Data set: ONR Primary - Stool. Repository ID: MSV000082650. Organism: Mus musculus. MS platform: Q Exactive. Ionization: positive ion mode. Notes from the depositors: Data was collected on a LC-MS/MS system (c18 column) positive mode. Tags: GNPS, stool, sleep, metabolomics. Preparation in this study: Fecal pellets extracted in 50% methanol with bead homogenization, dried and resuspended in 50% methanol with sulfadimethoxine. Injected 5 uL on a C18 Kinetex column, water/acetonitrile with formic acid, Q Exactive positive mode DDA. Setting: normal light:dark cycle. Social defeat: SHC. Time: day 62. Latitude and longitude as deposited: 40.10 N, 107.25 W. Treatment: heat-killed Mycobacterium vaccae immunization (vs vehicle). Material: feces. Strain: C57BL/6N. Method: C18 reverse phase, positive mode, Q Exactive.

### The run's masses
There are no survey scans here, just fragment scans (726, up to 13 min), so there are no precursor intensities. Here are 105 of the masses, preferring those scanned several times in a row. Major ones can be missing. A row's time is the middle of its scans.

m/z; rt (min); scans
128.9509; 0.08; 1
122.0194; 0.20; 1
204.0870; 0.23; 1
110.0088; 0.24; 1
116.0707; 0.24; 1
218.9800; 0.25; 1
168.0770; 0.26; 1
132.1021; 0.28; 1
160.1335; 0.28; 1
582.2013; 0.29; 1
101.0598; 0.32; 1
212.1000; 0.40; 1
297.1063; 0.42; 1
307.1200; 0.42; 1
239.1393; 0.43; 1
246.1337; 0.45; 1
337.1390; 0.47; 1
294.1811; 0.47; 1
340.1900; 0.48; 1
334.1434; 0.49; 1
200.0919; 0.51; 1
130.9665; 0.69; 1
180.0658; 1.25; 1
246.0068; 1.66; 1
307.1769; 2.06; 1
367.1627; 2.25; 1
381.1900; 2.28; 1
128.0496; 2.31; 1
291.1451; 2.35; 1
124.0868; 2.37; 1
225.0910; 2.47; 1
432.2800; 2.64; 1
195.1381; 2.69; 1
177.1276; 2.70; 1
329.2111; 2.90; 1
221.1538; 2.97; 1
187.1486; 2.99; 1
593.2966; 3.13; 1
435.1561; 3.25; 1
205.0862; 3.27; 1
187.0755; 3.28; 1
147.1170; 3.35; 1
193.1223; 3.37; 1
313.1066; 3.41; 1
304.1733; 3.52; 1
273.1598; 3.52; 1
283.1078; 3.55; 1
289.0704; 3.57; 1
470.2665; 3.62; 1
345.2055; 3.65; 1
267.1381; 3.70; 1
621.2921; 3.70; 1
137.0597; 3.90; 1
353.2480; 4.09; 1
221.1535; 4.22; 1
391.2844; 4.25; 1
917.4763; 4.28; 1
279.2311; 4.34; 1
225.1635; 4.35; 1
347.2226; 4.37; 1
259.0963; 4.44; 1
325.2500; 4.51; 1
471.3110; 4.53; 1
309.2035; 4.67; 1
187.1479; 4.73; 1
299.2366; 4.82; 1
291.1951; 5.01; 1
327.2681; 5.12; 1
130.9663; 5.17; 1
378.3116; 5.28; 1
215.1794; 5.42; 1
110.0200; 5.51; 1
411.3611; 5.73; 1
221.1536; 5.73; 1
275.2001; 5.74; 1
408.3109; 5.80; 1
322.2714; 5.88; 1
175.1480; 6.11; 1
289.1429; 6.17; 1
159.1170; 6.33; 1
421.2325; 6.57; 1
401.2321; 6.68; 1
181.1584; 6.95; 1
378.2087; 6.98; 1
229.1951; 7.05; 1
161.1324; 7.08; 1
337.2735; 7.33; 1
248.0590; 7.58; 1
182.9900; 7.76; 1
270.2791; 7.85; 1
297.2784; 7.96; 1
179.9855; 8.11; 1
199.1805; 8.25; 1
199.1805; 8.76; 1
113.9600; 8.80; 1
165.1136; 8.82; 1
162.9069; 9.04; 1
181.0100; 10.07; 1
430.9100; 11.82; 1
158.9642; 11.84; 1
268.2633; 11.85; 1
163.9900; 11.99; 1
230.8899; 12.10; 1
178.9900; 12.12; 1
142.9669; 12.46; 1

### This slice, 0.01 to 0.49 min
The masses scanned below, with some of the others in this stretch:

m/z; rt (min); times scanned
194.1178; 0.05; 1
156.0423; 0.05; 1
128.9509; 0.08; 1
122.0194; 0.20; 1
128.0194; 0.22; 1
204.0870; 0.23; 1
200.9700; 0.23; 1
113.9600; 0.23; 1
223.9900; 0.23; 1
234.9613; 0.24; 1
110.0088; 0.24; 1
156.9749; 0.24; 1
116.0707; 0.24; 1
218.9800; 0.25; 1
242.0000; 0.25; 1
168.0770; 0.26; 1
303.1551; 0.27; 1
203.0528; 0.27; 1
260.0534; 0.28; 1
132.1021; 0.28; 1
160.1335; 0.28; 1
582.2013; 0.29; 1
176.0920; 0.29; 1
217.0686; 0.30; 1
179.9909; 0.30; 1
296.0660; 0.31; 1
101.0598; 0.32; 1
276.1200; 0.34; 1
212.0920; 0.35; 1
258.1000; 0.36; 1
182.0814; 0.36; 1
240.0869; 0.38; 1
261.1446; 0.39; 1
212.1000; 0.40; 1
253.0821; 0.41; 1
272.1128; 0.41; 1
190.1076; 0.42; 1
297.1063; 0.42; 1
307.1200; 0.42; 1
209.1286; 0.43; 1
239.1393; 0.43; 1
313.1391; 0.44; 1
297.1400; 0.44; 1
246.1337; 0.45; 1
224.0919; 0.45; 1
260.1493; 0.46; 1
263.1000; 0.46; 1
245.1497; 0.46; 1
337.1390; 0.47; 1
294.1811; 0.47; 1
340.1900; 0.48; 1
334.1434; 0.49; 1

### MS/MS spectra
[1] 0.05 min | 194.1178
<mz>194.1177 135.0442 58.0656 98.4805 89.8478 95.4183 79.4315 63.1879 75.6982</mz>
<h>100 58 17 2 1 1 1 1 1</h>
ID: Tentatively (4-carboxyphenyl)methyl-trimethylazanium, C[N+](C)(C)Cc1ccc(C(=O)O)cc1 (C11H16NO2, [M]+). Estimated probability 0.58.
Possible structures for C11H16NO2 [M]+ (probability):
  (4-carboxyphenyl)methyl-trimethylazanium, C[N+](C)(C)Cc1ccc(C(=O)O)cc1 58%
  (3-carboxyphenyl)methyl-trimethylazanium, C[N+](C)(C)Cc1cccc(C(=O)O)c1 6%
  other 36%
Annotated peaks:
  194.1177 = C11H16NO2+ (precursor)
  135.0442 = C8H7O2+ (C3H9N lost)
  58.0656 = C3H8N+

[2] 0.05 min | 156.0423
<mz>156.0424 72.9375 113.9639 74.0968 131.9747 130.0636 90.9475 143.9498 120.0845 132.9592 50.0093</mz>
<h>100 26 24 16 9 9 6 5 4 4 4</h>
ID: Reads as inorganic or metal-containing ion. This scan alone may not settle the call. Estimated probability 0.78.

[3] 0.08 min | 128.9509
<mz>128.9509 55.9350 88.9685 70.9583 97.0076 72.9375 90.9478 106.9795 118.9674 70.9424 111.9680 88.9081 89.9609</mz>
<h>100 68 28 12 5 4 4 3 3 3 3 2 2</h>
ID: Reads as inorganic or metal-containing ion. Estimated probability 0.80.

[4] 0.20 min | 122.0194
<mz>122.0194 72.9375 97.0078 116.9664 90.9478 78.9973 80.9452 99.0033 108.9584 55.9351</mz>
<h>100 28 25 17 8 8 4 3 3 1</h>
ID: Probably not a sample metabolite as such: magnesium adduct ion, MgC3H7O2Na+. This scan alone may not settle the call. Estimated probability 0.70.

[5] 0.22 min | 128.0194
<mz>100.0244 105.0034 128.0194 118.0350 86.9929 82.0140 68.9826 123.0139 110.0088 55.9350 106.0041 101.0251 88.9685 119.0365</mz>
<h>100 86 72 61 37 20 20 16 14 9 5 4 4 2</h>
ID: Probably not a sample metabolite as such: magnesium adduct ion, MgC3H6NO3+. Estimated probability 0.73.

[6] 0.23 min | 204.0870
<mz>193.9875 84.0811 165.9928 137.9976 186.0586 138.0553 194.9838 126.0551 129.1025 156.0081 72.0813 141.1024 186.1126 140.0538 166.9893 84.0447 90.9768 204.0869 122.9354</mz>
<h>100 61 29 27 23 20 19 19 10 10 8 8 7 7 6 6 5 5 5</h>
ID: Tentative composition C8H14NO5+. Some main peaks are unassigned, so the spectrum may be mixed.

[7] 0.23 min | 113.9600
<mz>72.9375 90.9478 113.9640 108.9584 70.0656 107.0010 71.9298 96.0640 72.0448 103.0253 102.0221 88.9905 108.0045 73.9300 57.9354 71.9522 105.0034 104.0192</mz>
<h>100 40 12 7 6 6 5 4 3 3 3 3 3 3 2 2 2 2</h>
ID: Reads as inorganic or metal-containing ion. Estimated probability 0.80.

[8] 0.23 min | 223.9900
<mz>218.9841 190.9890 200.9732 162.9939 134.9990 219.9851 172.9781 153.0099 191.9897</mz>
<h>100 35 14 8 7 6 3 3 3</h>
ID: Reads as metal adduct ion. Estimated probability 0.58.

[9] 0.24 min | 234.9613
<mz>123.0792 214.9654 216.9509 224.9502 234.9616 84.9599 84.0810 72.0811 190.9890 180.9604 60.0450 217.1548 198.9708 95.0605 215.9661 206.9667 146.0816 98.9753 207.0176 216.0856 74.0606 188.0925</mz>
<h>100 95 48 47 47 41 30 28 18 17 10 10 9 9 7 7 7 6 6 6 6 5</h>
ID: Reads as inorganic or metal-containing ion. This scan alone may not settle the call. Estimated probability 0.78.

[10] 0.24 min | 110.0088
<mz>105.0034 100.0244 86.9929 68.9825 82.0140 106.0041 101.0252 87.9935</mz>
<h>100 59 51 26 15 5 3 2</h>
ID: Probably not a sample metabolite as such: magnesium adduct ion, MgC3H4NO2+. Estimated probability 0.96.

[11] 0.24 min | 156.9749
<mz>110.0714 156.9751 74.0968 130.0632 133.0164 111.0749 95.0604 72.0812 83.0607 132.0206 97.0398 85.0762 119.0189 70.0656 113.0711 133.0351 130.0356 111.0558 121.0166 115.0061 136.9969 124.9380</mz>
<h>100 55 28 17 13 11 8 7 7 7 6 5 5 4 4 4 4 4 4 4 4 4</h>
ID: No formula scored well. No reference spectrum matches.

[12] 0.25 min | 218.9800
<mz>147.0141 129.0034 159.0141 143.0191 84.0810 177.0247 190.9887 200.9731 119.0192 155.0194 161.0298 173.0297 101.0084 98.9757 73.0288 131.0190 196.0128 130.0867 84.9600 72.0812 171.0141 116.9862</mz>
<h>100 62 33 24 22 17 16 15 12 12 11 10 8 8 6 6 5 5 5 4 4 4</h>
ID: Reads as inorganic or metal-containing ion. This scan alone may not settle the call. Estimated probability 0.78.

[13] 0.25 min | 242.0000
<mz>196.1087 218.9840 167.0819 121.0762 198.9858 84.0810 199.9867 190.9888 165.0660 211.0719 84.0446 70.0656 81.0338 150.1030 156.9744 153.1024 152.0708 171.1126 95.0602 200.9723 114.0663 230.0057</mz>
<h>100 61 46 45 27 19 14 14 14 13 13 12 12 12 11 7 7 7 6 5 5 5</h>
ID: Reads as inorganic or metal-containing ion. This scan alone may not settle the call. Estimated probability 0.78.

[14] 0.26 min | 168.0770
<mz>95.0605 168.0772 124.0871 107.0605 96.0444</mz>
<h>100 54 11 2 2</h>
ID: Likely Spinacine, O=C(O)C1Cc2[nH]cnc2CN1 (C7H9N3O2, [M+H]+). Estimated probability 0.85. Likely class: Carboxylic acids and derivatives.
Possible structures for C7H9N3O2 [M+H]+ (probability):
  Spinacine, O=C(O)C1Cc2[nH]cnc2CN1 85%
  other 15%
Annotated peaks:
  168.0772 = C7H10N3O2+ (precursor)
  124.0871 = C6H10N3+ (CO2 lost)
  95.0605 = C5H7N2+ (C2H3NO2 lost)

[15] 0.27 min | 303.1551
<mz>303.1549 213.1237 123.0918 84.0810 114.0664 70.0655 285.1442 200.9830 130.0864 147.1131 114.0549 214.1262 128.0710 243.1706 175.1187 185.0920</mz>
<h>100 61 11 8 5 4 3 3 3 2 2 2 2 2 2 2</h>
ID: Tentative composition C13H23N2O6+. This scan alone may not settle the call. Estimated probability 0.72.
Possible structures for C13H22N2O6 [M+H]+ (probability):
  Palythinol, COC1=C(NC(C)CO)CC(O)(CO)CC1=NCC(=O)O 10%
  COC1=C(NCCO)CC(O)(CO)CC1=[N+](C)CC(=O)[O-] 4%
  other 86%
Annotated peaks:
  303.1549 = C13H23N2O6+ (precursor)
  285.1442 = C13H21N2O5+ (H2O lost)
  213.1237 = C10H17N2O3+ (C3H6O3 lost)
  130.0864 = C6H12NO2+
  123.0918 = C7H11N2+
  84.0810 = C5H10N+
  70.0655 = C4H8N+

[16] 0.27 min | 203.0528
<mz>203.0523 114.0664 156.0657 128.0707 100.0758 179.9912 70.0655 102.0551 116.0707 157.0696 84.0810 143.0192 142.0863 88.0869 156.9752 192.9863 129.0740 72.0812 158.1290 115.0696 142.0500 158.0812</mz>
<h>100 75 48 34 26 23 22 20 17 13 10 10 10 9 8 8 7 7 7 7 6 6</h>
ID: No formula scored well. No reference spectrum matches.

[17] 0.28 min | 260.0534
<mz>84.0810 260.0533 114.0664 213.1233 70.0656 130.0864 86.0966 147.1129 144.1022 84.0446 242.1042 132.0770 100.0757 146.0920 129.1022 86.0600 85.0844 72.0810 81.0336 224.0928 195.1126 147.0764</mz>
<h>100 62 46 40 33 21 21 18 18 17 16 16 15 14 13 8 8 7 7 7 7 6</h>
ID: Low-mass fragments fit 114.0664 C4H8N3O+, 100.0757 C5H10NO+, 86.0600 C4H8NO+, 84.0446 C4H6NO+, 81.0336 C5H5O+, 72.0810 C4H10N+, 70.0656 C4H8N+. No formula scored well. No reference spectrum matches.

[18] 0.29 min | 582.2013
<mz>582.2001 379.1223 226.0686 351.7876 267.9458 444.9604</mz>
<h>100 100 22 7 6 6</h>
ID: C21H37NNaO16+; most likely C21H37NO16 as [M+Na]+. No structure assigned. Estimated probability 0.75. Likely class: Organooxygen compounds.
Possible structures for C21H37NO16 [M+Na]+ (probability):
  COC1OC(CO)C(O)C(OC2OC(CO)C(O)C(O)C2OC2OC(CO)C(O)C(O)C2NC(C)=O)C1O 24%
  COC1OC(COC2OC(C(O)CO)C(O)C2OC2OC(CO)C(O)C(O)C2NC(C)=O)C(O)C(O)C1O 7%
  COC1C(O)C(CO)OC(OCC2OC(O)C(O)C(O)C2O)C1OC1OC(CO)C(O)C(O)C1NC(C)=O 7%
  COC1C(COC2OC(CO)C(O)C(O)C2OC2OC(CO)C(O)C(O)C2NC(C)=O)OC(O)C(O)C1O 6%
  COCC1OC(OCC2OC(O)C(O)C(O)C2O)C(OC2OC(CO)C(O)C(O)C2NC(C)=O)C(O)C1O 5%
  other 51%
Annotated peaks:
  582.2001 = C21H37NNaO16+ (precursor)
  379.1223 = C13H24NaO11+
  226.0686 = C8H13NNaO5+

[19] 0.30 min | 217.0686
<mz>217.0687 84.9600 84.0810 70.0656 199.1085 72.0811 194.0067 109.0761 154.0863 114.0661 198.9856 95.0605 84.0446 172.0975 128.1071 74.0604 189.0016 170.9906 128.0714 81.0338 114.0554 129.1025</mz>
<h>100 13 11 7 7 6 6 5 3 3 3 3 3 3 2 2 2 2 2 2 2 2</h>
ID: Low-mass fragments fit 114.0661 C4H8N3O+, 114.0554 C5H8NO2+, 109.0761 C6H9N2+, 95.0605 C5H7N2+, 84.0446 C4H6NO+, 81.0338 C5H5O+, 74.0604 C3H8NO+, 70.0656 C4H8N+. No formula scored well. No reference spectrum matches.

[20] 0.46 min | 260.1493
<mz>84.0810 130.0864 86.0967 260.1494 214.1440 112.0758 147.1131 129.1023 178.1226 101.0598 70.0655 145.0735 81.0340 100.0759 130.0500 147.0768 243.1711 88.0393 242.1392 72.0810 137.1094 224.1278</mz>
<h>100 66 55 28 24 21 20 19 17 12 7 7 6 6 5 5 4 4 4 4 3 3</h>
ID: Tentative composition C12H22NO5+. Estimated probability 0.74.
Annotated peaks:
  260.1494 = C12H22NO5+ (precursor)
  214.1440 = C11H20NO3+ (CH2O2 lost)
  178.1226 = C11H16NO+
  130.0864 = C6H12NO2+
  130.0500 = C5H8NO3+
  112.0758 = C6H10NO+
  101.0598 = C5H9O2+
  100.0759 = C5H10NO+
  88.0393 = C3H6NO2+
  86.0967 = C5H12N+
  84.0810 = C5H10N+
  81.0340 = C5H5O+
  70.0655 = C4H8N+

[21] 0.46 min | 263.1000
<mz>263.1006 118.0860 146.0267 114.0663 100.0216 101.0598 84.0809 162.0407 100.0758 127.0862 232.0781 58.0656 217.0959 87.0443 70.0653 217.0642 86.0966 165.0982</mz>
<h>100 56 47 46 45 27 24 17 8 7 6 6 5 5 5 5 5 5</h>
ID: The ion is C11H16N2NaO4+. This ion alone may not settle the call. Estimated probability 0.91.
Annotated peaks:
  263.1006 = C11H16N2NaO4+ (precursor)
  217.0959 = C10H14N2NaO2+ (CH2O2 lost)
  162.0407 = C6H7N2NaO2+•
  127.0862 = C6H11N2O+
  118.0860 = C5H12NO2+
  101.0598 = C5H9O2+
  100.0758 = C5H10NO+
  87.0443 = C4H7O2+
  86.0966 = C5H12N+
  84.0809 = C5H10N+
  70.0653 = C4H8N+
  58.0656 = C3H8N+

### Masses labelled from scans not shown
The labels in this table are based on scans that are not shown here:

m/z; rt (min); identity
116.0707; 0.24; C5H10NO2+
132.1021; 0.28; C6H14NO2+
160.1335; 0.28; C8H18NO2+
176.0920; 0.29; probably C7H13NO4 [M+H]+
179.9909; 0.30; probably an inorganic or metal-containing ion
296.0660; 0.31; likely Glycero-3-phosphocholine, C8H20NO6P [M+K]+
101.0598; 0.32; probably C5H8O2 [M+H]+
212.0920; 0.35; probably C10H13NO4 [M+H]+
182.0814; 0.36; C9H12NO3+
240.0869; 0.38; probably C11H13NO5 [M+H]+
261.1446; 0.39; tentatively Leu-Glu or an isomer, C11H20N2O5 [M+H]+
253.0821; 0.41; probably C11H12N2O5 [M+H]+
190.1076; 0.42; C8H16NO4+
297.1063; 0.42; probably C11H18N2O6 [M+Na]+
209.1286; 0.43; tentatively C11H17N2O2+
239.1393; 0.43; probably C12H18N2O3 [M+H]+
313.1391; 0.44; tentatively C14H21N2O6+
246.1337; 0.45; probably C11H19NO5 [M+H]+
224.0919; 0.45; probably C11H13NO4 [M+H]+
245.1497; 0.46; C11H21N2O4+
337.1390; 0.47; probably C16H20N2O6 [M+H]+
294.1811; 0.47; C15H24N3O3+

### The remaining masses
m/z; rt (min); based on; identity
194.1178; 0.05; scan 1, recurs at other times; tentatively (4-carboxyphenyl)methyl-trimethylazanium, C11H16NO2 [M]+, usually a lab contaminant (perhaps background, or a peak's tail)
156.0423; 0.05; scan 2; probably an inorganic or metal-containing ion
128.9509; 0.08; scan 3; probably an inorganic or metal-containing ion
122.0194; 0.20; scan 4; probably a magnesium adduct ion
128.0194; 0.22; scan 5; probably a magnesium adduct ion
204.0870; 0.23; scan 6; tentatively C8H14NO5+ (the spectrum may be mixed)
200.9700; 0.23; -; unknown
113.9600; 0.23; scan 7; probably an inorganic or metal-containing ion
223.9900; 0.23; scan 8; probably a metal adduct ion
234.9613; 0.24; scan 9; probably an inorganic or metal-containing ion
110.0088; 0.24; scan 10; probably a magnesium adduct ion
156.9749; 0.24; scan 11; unknown
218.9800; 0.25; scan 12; probably an inorganic or metal-containing ion
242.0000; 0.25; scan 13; probably an inorganic or metal-containing ion
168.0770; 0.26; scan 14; likely Spinacine, C7H9N3O2 [M+H]+
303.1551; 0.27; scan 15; tentatively C13H23N2O6+
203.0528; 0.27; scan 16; unknown
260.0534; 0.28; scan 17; unknown
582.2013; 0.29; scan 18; probably C21H37NO16 [M+Na]+
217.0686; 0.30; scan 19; unknown
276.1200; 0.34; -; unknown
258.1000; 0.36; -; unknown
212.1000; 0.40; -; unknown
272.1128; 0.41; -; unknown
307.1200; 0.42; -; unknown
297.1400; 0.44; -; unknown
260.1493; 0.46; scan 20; tentatively C12H22NO5+
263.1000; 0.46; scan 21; probably C11H16N2NaO4+
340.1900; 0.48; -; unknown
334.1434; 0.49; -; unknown